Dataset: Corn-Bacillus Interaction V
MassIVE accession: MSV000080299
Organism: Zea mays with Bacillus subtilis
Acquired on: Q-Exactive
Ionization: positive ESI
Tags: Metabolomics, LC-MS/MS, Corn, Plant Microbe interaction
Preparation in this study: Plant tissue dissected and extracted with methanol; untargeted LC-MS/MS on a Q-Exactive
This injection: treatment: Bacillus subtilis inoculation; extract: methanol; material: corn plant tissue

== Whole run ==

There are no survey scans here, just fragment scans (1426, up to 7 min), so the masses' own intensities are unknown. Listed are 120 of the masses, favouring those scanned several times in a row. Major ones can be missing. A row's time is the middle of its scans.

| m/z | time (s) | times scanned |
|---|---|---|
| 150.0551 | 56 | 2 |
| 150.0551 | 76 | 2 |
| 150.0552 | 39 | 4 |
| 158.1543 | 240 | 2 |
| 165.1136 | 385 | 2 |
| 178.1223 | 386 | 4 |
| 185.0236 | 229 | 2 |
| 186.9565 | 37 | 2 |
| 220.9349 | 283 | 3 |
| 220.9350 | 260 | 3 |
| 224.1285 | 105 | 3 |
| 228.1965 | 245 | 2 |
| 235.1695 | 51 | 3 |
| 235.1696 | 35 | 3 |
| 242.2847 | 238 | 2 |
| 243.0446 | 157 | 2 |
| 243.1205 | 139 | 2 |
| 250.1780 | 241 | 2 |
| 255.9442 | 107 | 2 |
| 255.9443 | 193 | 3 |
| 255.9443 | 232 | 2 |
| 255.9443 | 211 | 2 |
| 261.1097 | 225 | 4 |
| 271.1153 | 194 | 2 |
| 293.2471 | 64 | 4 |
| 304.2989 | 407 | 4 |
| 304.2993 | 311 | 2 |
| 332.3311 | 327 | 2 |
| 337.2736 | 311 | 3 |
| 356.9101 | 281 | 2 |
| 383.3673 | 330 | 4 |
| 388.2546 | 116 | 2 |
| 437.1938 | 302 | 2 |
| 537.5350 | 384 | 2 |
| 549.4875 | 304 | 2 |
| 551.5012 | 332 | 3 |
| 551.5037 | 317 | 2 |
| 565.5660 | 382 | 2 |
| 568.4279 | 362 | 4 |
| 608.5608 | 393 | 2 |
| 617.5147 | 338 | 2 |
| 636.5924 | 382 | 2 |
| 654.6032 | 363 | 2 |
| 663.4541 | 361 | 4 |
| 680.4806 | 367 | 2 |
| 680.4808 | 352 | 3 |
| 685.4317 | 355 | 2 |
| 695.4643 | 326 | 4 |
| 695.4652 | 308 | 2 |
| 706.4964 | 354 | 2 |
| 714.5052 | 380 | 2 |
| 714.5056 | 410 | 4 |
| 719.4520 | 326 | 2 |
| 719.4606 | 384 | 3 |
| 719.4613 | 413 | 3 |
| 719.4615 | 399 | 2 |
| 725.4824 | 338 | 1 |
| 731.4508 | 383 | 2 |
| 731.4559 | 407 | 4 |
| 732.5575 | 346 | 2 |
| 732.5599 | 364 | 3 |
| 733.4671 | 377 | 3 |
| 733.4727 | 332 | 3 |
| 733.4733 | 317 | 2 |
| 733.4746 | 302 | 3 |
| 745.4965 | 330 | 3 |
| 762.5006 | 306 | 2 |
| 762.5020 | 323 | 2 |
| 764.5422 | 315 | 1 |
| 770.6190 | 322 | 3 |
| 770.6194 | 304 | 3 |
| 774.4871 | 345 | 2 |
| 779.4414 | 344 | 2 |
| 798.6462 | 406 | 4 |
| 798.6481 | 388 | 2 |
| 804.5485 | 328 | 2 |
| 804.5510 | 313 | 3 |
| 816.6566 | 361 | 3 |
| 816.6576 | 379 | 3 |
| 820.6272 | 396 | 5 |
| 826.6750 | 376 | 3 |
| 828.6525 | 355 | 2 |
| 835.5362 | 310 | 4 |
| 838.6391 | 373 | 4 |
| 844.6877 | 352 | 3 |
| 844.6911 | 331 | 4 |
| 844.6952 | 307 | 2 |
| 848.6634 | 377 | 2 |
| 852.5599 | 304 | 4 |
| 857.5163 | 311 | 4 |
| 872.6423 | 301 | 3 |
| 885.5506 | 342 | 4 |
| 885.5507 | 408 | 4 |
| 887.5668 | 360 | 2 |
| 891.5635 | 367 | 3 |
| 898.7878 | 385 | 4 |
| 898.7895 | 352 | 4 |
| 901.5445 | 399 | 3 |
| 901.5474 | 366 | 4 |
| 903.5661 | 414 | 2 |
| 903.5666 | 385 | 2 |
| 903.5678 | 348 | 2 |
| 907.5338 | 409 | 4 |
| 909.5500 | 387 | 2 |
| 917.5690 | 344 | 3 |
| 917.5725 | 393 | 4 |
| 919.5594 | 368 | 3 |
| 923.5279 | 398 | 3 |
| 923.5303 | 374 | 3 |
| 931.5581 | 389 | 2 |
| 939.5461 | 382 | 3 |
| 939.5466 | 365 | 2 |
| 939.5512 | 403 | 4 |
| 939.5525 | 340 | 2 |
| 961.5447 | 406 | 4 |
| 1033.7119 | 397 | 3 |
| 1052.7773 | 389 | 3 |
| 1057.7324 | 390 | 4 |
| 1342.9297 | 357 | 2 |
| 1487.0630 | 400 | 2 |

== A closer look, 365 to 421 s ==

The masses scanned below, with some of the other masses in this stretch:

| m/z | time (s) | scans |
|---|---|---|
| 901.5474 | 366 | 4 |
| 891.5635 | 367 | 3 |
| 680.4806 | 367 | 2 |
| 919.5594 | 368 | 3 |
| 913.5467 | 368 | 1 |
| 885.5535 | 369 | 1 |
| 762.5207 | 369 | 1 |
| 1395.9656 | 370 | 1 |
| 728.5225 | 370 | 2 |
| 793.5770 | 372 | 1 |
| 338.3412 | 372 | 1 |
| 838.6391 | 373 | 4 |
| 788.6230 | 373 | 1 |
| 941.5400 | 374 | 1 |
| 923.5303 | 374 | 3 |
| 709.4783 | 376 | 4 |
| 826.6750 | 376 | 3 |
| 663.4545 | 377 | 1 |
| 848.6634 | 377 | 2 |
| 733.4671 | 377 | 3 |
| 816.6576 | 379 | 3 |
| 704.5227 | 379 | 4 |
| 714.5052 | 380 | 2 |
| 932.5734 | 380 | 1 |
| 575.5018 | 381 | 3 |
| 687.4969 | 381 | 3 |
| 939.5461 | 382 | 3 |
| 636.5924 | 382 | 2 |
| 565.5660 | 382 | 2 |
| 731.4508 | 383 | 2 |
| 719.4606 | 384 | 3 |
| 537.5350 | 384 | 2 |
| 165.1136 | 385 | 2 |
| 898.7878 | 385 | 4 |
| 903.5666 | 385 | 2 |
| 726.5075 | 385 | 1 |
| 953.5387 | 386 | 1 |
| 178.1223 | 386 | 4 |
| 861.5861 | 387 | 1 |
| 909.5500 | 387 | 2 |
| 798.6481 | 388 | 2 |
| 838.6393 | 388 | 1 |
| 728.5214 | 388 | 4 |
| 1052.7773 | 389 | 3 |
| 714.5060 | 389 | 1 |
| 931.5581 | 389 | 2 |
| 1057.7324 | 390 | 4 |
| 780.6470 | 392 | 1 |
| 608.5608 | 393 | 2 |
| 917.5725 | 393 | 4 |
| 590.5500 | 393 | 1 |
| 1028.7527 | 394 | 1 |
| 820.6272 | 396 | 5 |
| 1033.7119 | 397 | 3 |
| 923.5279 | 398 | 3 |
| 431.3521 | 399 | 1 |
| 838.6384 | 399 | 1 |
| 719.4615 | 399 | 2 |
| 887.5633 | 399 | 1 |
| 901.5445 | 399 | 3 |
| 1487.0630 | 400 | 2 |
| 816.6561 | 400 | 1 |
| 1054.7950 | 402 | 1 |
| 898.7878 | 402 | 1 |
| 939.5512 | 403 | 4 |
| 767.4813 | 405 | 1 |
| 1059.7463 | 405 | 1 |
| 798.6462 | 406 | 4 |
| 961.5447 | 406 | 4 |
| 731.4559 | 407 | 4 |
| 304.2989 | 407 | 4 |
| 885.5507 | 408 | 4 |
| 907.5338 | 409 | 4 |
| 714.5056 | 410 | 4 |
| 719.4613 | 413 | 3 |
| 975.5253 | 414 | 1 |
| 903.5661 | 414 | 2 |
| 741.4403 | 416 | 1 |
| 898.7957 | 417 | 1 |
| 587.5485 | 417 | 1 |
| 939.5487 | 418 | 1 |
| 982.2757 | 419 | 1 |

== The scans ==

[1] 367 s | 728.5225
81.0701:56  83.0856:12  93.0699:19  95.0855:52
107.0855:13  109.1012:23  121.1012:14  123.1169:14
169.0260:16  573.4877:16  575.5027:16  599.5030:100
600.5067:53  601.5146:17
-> Assigned product ions: 599.5030 C39H67O4+, 81.0701 C6H9+. Likely CCCCCC=CCC=CCCCCCCCC(=O)OCC(COP(=O)(O)OC)OC(=O)CCCCCCCC=CCC=CCCCCC or a close isomer (C40H71O8P, [M+NH4]+).

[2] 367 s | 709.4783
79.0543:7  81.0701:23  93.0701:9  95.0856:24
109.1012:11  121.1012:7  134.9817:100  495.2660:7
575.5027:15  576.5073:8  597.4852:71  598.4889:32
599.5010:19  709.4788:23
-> Fragments: 599.5010 C37H68NaO4+, 134.9817 CH5NaO4P+, 109.1012 C8H13+, 95.0856 C7H11+, 93.0701 C7H9+, 81.0701 C6H9+. C38H71NaO8P+; most likely C38H71O8P as [M+Na]+. No structure assigned. Class: Glycerophospholipids.
Chance of each structure for C38H71O8P [M+Na]+: CCCCCC=CCC=CCCCCCCCC(=O)OC(COC(=O)CCCCCCCCCCCCCCC)COP(=O)(O)OC: 18%; CCCCCCC=CCC=CCCCCCCCC(=O)OC(COC(=O)CCCCCCCCCCCCCC)COP(=O)(O)OC: 4%; CCCCC=CCC=CCCCCCCCC(=O)OC(COC(=O)CCCCCCCCCCCCCCCC)COP(=O)(O)OC: 3%; CCCCCC=CCC=CCCCCCCCCCC(=O)OC(COC(=O)CCCCCCCCCCCCC)COP(=O)(O)OC: 3%; CCCCCC=CCC=CCCCCCCCC(=O)OCC(COP(=O)(O)OC)OC(=O)CCCCCCCCCCCCCCC (in silico): 3%; not listed: 69%

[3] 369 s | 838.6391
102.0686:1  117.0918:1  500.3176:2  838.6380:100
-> A weak lead: HexCer 40:1;O4, C46H89NO10, [M+Na]+. This ion alone may not settle the call.

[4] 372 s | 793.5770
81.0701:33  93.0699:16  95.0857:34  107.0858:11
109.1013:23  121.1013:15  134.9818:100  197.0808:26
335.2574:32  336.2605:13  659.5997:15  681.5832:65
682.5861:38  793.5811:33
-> Low-mass fragments fit 121.1013 C9H13+, 109.1013 C8H13+, 95.0857 C7H11+, 93.0699 C7H9+, 81.0701 C6H9+. No formula scored well. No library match.

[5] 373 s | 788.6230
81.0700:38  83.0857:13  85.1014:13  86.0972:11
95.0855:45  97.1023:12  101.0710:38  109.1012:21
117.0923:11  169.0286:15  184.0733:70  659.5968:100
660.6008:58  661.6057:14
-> Low-mass fragments fit 109.1012 C8H13+, 101.0710 C4H9N2O+, 95.0855 C7H11+, 83.0857 C6H11+, 81.0700 C6H9+. No formula scored well. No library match.

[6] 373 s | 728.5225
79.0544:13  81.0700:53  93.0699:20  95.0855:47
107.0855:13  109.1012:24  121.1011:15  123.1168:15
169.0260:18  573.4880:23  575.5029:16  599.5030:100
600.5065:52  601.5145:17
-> Likely CCCCCC=CCC=CCCCCCCCC(=O)OCC(COP(=O)(O)OC)OC(=O)CCCCCCCC=CCC=CCCCCC or a close isomer (C40H71O8P, [M+NH4]+).

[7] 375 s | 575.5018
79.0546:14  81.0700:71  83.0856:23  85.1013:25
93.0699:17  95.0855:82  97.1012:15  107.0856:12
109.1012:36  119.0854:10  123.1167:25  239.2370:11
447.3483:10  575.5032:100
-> Low-mass fragments fit 123.1167 C9H15+, 109.1012 C8H13+, 95.0855 C7H11+, 85.1013 C6H13+, 81.0700 C6H9+. Ranked ion formulas (unconfirmed): C37H67O4+ 0.49. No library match.

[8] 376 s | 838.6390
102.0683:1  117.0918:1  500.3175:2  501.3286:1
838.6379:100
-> Probably HexCer 40:1;O4, C46H89NO10, as [M+Na]+. This ion alone may not settle the call.

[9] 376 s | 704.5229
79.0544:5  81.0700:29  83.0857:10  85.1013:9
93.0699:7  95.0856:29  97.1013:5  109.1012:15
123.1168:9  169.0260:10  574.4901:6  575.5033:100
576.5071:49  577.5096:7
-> [M+NH4]+ of C38H71O8P; a weak lead is CCCCCC=CCC=CCCCCCCCC(=O)OC(COC(=O)CCCCCCCCCCCCCCC)COP(=O)(O)OC or something close to it. Class: Glycerophospholipids.

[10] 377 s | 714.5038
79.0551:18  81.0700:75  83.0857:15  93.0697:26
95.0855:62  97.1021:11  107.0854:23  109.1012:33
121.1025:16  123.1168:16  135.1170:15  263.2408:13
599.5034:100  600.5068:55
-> Ion formula probably C39H73NO8P+.

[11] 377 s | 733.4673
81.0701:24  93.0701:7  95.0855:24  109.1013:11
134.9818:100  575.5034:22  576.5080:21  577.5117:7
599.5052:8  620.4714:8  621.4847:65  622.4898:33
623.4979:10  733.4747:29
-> Low-mass fragments fit 109.1013 C8H13+, 95.0855 C7H11+, 93.0701 C7H9+, 81.0701 C6H9+. No formula scored well. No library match.

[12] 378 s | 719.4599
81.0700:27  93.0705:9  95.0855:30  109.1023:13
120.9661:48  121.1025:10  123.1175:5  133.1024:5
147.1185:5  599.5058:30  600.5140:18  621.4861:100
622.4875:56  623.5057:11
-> Ion formula probably C39H69NaO8P+.

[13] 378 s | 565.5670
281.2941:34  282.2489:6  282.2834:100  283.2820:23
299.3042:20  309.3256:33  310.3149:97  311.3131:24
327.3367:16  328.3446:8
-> Ion formula probably C36H73N2O2+. A better scan would help confirm this. Much of the strong signal is not assigned to this ion.

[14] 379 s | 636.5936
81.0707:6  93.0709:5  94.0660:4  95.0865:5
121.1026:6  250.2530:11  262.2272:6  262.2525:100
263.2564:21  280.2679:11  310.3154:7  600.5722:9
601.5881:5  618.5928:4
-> Fragments: 600.5722 C40H74NO2+, 262.2525 C18H32N+, 250.2530 C17H32N+. A weak lead: Cer 40:2;O3, C40H77NO4, [M+H]+.

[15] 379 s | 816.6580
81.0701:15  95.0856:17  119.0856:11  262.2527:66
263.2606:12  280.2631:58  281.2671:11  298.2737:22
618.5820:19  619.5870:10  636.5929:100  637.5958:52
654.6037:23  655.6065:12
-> Losses from the precursor: C6H10O5 to 654.6037, C6H12O6 to 636.5929. C46H90NO10+; most likely C46H89NO10 as [M+H]+. No structure assigned.

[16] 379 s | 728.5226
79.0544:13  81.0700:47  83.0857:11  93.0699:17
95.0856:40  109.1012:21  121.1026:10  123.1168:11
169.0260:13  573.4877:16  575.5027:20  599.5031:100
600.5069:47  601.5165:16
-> Fragment formulas: 599.5031 C39H67O4+, 575.5027 C37H67O4+, 109.1012 C8H13+, 95.0856 C7H11+, 93.0699 C7H9+, 81.0700 C6H9+. Likely CCCCCC=CCC=CCCCCCCCC(=O)OCC(COP(=O)(O)OC)OC(=O)CCCCCCCC=CCC=CCCCCC or a close isomer (C40H71O8P, [M+NH4]+).

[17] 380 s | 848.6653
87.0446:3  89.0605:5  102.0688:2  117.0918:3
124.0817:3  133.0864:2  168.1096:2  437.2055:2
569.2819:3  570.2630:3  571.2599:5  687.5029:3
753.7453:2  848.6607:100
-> Low-mass fragments fit 133.0864 C6H13O3+, 117.0918 C6H13O2+, 89.0605 C4H9O2+, 87.0446 C4H7O2+. Possible markers: 133.0864 (polyethylene glycol unit), 89.0605 (polyethylene glycol unit). No formula scored well. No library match.

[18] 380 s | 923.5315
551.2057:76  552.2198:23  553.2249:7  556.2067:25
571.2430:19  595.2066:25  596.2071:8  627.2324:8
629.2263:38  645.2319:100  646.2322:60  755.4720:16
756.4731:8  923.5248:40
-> C55H72N4NaO7+; most likely C55H72N4O7 as [M+Na]+. No structure assigned. This ion alone may not settle the call.

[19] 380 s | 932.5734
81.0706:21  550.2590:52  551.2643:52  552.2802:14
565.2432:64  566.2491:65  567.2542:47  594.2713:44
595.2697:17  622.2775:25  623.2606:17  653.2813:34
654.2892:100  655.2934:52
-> Low-mass fragments fit 81.0706 C6H9+. No formula scored well. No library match.

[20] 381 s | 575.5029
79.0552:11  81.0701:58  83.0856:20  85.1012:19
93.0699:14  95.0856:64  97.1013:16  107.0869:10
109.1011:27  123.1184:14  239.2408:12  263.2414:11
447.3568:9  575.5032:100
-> Low-mass fragments fit 109.1011 C8H13+, 95.0856 C7H11+, 85.1012 C6H13+, 83.0856 C6H11+, 81.0701 C6H9+. No formula scored well. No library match.

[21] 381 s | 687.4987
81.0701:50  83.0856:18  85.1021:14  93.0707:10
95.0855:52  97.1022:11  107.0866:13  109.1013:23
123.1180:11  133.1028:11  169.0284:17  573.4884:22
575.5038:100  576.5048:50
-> Ion formula probably C38H72O8P+. This ion alone may not settle the call.

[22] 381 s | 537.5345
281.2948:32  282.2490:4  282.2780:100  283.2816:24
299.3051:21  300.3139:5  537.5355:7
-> [M+H]+ of C34H68N2O2; a weak lead is N-[2-(hexadecanoylamino)ethyl]hexadecanamide, CCCCCCCCCCCCCCCC(=O)NCCNC(=O)CCCCCCCCCCCCCCC or something close to it. Class: Fatty Acyls.

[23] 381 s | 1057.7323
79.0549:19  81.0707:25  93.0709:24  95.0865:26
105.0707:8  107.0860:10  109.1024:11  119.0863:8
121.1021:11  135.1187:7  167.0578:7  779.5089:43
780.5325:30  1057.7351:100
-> Low-mass fragments fit 121.1021 C9H13+, 95.0865 C7H11+, 93.0709 C7H9+, 81.0707 C6H9+, 79.0549 C6H7+. No formula scored well. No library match.

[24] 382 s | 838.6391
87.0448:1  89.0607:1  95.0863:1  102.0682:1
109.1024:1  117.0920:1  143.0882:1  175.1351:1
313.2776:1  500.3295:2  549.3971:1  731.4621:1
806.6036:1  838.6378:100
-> Probably HexCer 40:1;O4, C46H89NO10, as [M+Na]+. This ion alone may not settle the call.

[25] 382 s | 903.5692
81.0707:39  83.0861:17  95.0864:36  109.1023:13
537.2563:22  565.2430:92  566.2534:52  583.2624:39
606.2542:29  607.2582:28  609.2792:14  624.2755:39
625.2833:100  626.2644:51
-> Ion formula probably C55H75N4O7+. A better scan would help confirm this.

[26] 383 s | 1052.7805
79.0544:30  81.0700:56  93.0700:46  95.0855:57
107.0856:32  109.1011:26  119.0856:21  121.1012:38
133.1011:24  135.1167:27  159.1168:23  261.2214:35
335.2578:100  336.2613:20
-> Low-mass fragments fit 121.1012 C9H13+, 107.0856 C8H11+, 95.0855 C7H11+, 93.0700 C7H9+, 81.0700 C6H9+. No formula scored well. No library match.

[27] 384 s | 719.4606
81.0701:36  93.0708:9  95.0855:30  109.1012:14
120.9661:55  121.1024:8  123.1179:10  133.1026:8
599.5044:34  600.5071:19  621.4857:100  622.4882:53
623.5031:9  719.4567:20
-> Losses from the precursor: H3PO4 to 621.4857. Ion formula probably C39H69NaO8P+.

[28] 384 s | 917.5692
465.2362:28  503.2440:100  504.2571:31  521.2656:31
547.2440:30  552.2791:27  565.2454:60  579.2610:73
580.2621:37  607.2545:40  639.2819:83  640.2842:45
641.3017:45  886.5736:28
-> No formula scored well. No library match.

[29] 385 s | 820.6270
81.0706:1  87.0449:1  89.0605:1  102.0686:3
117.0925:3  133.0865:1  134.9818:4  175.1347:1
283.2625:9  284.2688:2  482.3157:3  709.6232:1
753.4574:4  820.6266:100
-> Ion formula probably C48H87NO7P+. A better scan would help confirm this.

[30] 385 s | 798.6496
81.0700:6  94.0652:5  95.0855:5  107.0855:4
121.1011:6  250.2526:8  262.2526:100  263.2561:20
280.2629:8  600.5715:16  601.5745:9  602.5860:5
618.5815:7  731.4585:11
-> A weak lead: HexCer 40:2;O3, C46H87NO9, [M+H]+.

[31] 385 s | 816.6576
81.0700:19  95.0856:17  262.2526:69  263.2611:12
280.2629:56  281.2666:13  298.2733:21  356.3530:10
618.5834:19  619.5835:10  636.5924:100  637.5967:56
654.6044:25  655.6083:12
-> Losses from the precursor: C6H10O5 to 654.6044, C6H12O6 to 636.5924. Peaks explained: 654.6044 C40H80NO5+, 636.5924 C40H78NO4+, 280.2629 C18H34NO+, 262.2526 C18H32N+. C46H90NO10+; most likely C46H89NO10 as [M+H]+. No structure assigned.

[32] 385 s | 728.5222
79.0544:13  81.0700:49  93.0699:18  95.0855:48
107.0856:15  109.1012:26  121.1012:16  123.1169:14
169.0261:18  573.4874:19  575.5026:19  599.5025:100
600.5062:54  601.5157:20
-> Likely CCCCCC=CCC=CCCCCCCCC(=O)OCC(COP(=O)(O)OC)OC(=O)CCCCCCCC=CCC=CCCCCC or a close isomer (C40H71O8P, [M+NH4]+).

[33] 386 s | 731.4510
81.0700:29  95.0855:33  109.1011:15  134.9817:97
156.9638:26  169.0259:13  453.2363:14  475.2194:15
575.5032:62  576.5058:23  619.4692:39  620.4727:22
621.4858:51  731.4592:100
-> Low-mass fragments fit 109.1011 C8H13+, 95.0855 C7H11+, 81.0700 C6H9+. No formula scored well. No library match.

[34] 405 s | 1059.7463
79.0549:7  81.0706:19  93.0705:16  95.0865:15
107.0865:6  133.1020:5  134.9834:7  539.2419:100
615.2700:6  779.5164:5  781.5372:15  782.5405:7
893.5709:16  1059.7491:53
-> Low-mass fragments fit 107.0865 C8H11+, 95.0865 C7H11+, 93.0705 C7H9+, 81.0706 C6H9+, 79.0549 C6H7+. No formula scored well. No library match.

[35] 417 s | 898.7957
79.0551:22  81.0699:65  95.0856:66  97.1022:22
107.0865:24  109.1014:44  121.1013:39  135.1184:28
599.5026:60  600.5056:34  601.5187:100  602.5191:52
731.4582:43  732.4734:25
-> Low-mass fragments fit 121.1013 C9H13+, 109.1014 C8H13+, 107.0865 C8H11+, 95.0856 C7H11+, 81.0699 C6H9+. No formula scored well. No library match.

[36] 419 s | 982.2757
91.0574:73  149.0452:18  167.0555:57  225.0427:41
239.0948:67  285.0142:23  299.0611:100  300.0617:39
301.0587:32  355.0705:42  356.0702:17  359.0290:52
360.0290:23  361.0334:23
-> Likely siloxane background ion.

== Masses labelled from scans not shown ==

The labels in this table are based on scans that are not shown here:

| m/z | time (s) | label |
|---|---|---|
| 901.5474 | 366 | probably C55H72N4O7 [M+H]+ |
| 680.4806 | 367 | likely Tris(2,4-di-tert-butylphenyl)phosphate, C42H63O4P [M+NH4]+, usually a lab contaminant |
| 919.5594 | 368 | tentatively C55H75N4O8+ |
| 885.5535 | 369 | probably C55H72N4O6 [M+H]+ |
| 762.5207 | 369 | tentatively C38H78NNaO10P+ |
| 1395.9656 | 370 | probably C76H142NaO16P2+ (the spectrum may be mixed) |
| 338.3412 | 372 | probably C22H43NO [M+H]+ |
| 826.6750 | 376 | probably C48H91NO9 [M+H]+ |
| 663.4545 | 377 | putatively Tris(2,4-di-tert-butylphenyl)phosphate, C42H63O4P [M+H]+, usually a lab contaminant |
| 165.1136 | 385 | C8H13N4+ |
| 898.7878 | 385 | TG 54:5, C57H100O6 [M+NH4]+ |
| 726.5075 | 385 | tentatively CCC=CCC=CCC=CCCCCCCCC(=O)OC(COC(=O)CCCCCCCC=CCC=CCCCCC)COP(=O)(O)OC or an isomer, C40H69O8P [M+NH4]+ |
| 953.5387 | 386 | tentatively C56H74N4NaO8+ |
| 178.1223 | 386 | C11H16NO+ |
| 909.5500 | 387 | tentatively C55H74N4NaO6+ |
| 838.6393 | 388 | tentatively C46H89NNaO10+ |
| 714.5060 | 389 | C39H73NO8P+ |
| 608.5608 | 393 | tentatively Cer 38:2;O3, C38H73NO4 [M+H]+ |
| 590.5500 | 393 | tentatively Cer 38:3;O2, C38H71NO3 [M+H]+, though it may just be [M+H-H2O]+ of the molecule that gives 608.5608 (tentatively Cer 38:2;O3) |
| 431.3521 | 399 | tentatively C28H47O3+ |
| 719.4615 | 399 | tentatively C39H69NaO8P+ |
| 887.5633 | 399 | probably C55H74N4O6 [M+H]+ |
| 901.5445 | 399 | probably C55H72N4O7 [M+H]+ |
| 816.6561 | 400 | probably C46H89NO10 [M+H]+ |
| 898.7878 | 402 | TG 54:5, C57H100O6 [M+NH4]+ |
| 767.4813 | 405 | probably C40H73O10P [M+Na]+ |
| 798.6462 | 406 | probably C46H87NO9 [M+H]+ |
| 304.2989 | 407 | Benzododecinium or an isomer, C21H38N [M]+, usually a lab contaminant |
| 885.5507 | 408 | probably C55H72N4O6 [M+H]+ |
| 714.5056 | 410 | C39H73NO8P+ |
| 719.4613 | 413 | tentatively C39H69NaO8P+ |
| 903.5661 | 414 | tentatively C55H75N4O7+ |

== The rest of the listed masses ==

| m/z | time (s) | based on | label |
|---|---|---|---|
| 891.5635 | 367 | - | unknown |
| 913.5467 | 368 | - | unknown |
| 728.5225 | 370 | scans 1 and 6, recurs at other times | likely CCCCCC=CCC=CCCCCCCCC(=O)OCC(COP(=O)(O)OC)OC(=O)CCCCCCCC=CCC=CCCCCC or an isomer, C40H71O8P [M+NH4]+ (perhaps background, or a peak's tail) |
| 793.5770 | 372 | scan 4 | unknown |
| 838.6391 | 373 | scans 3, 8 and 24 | likely HexCer 40:1;O4, C46H89NO10 [M+Na]+ |
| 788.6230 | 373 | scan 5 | unknown |
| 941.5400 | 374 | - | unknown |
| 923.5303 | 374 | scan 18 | probably C55H72N4O7 [M+Na]+ |
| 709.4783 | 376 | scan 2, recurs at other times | probably C38H71O8P [M+Na]+ (perhaps background, or a peak's tail) |
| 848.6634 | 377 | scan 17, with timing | probably [M+Na]+ of the molecule that gives 826.6750 (C48H91NO9) |
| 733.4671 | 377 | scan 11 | unknown |
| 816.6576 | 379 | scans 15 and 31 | probably C46H89NO10 [M+H]+ |
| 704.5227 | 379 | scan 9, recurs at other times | tentatively CCCCCC=CCC=CCCCCCCCC(=O)OC(COC(=O)CCCCCCCCCCCCCCC)COP(=O)(O)OC or an isomer, C38H71O8P [M+NH4]+ (perhaps background, or a peak's tail) |
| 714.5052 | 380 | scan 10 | tentatively C39H73NO8P+ |
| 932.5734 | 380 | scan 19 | unknown |
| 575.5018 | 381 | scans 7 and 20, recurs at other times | unknown (perhaps background, or a peak's tail) |
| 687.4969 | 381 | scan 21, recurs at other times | tentatively C38H72O8P+ (perhaps background, or a peak's tail) |
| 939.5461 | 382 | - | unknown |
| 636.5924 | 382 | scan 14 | tentatively Cer 40:2;O3, C40H77NO4 [M+H]+ |
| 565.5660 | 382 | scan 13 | tentatively C36H73N2O2+ (the spectrum may be mixed) |
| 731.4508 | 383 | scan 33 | unknown |
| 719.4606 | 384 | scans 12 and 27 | tentatively C39H69NaO8P+ |
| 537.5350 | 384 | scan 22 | tentatively N-[2-(hexadecanoylamino)ethyl]hexadecanamide or an isomer, C34H68N2O2 [M+H]+, usually a lab contaminant |
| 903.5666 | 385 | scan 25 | tentatively C55H75N4O7+ |
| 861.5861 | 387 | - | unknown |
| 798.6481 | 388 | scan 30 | tentatively HexCer 40:2;O3, C46H87NO9 [M+H]+ |
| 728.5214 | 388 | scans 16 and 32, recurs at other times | likely CCCCCC=CCC=CCCCCCCCC(=O)OCC(COP(=O)(O)OC)OC(=O)CCCCCCCC=CCC=CCCCCC or an isomer, C40H71O8P [M+NH4]+ (perhaps background, or a peak's tail) |
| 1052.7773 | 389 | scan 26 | unknown |
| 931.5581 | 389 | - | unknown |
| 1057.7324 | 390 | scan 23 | unknown |
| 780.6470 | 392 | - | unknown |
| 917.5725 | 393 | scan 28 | unknown |
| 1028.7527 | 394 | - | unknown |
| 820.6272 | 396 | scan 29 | tentatively C48H87NO7P+ |
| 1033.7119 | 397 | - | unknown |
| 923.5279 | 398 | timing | probably [M+Na]+ of the molecule that gives 901.5445 (C55H72N4O7) |
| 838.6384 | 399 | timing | probably [M+Na]+ of the molecule that gives 816.6561 (C46H89NO10) |
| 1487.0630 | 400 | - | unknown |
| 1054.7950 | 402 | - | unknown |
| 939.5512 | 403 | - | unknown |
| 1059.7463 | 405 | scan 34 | unknown |
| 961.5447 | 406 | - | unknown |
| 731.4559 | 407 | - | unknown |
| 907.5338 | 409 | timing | probably [M+Na]+ of the molecule that gives 885.5507 (C55H72N4O6) |
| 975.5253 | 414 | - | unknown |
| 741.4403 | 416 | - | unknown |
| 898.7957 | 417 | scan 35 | unknown |
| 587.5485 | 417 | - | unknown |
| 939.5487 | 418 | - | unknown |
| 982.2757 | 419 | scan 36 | probably a siloxane background ion |

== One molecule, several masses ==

- At 376 s, 2 masses probably come from one molecule, C48H91NO9: 826.6750 [M+H]+ and 848.6634 [M+Na]+.
- At 399 s, 2 masses probably come from one molecule, C55H72N4O7: 901.5445 [M+H]+ and 923.5279 [M+Na]+.
- At 400 s, 2 masses probably come from one molecule, C46H89NO10: 816.6561 [M+H]+ and 838.6384 [M+Na]+.
- At 408 s, 2 masses probably come from one molecule, C55H72N4O6: 885.5507 [M+H]+ and 907.5338 [M+Na]+.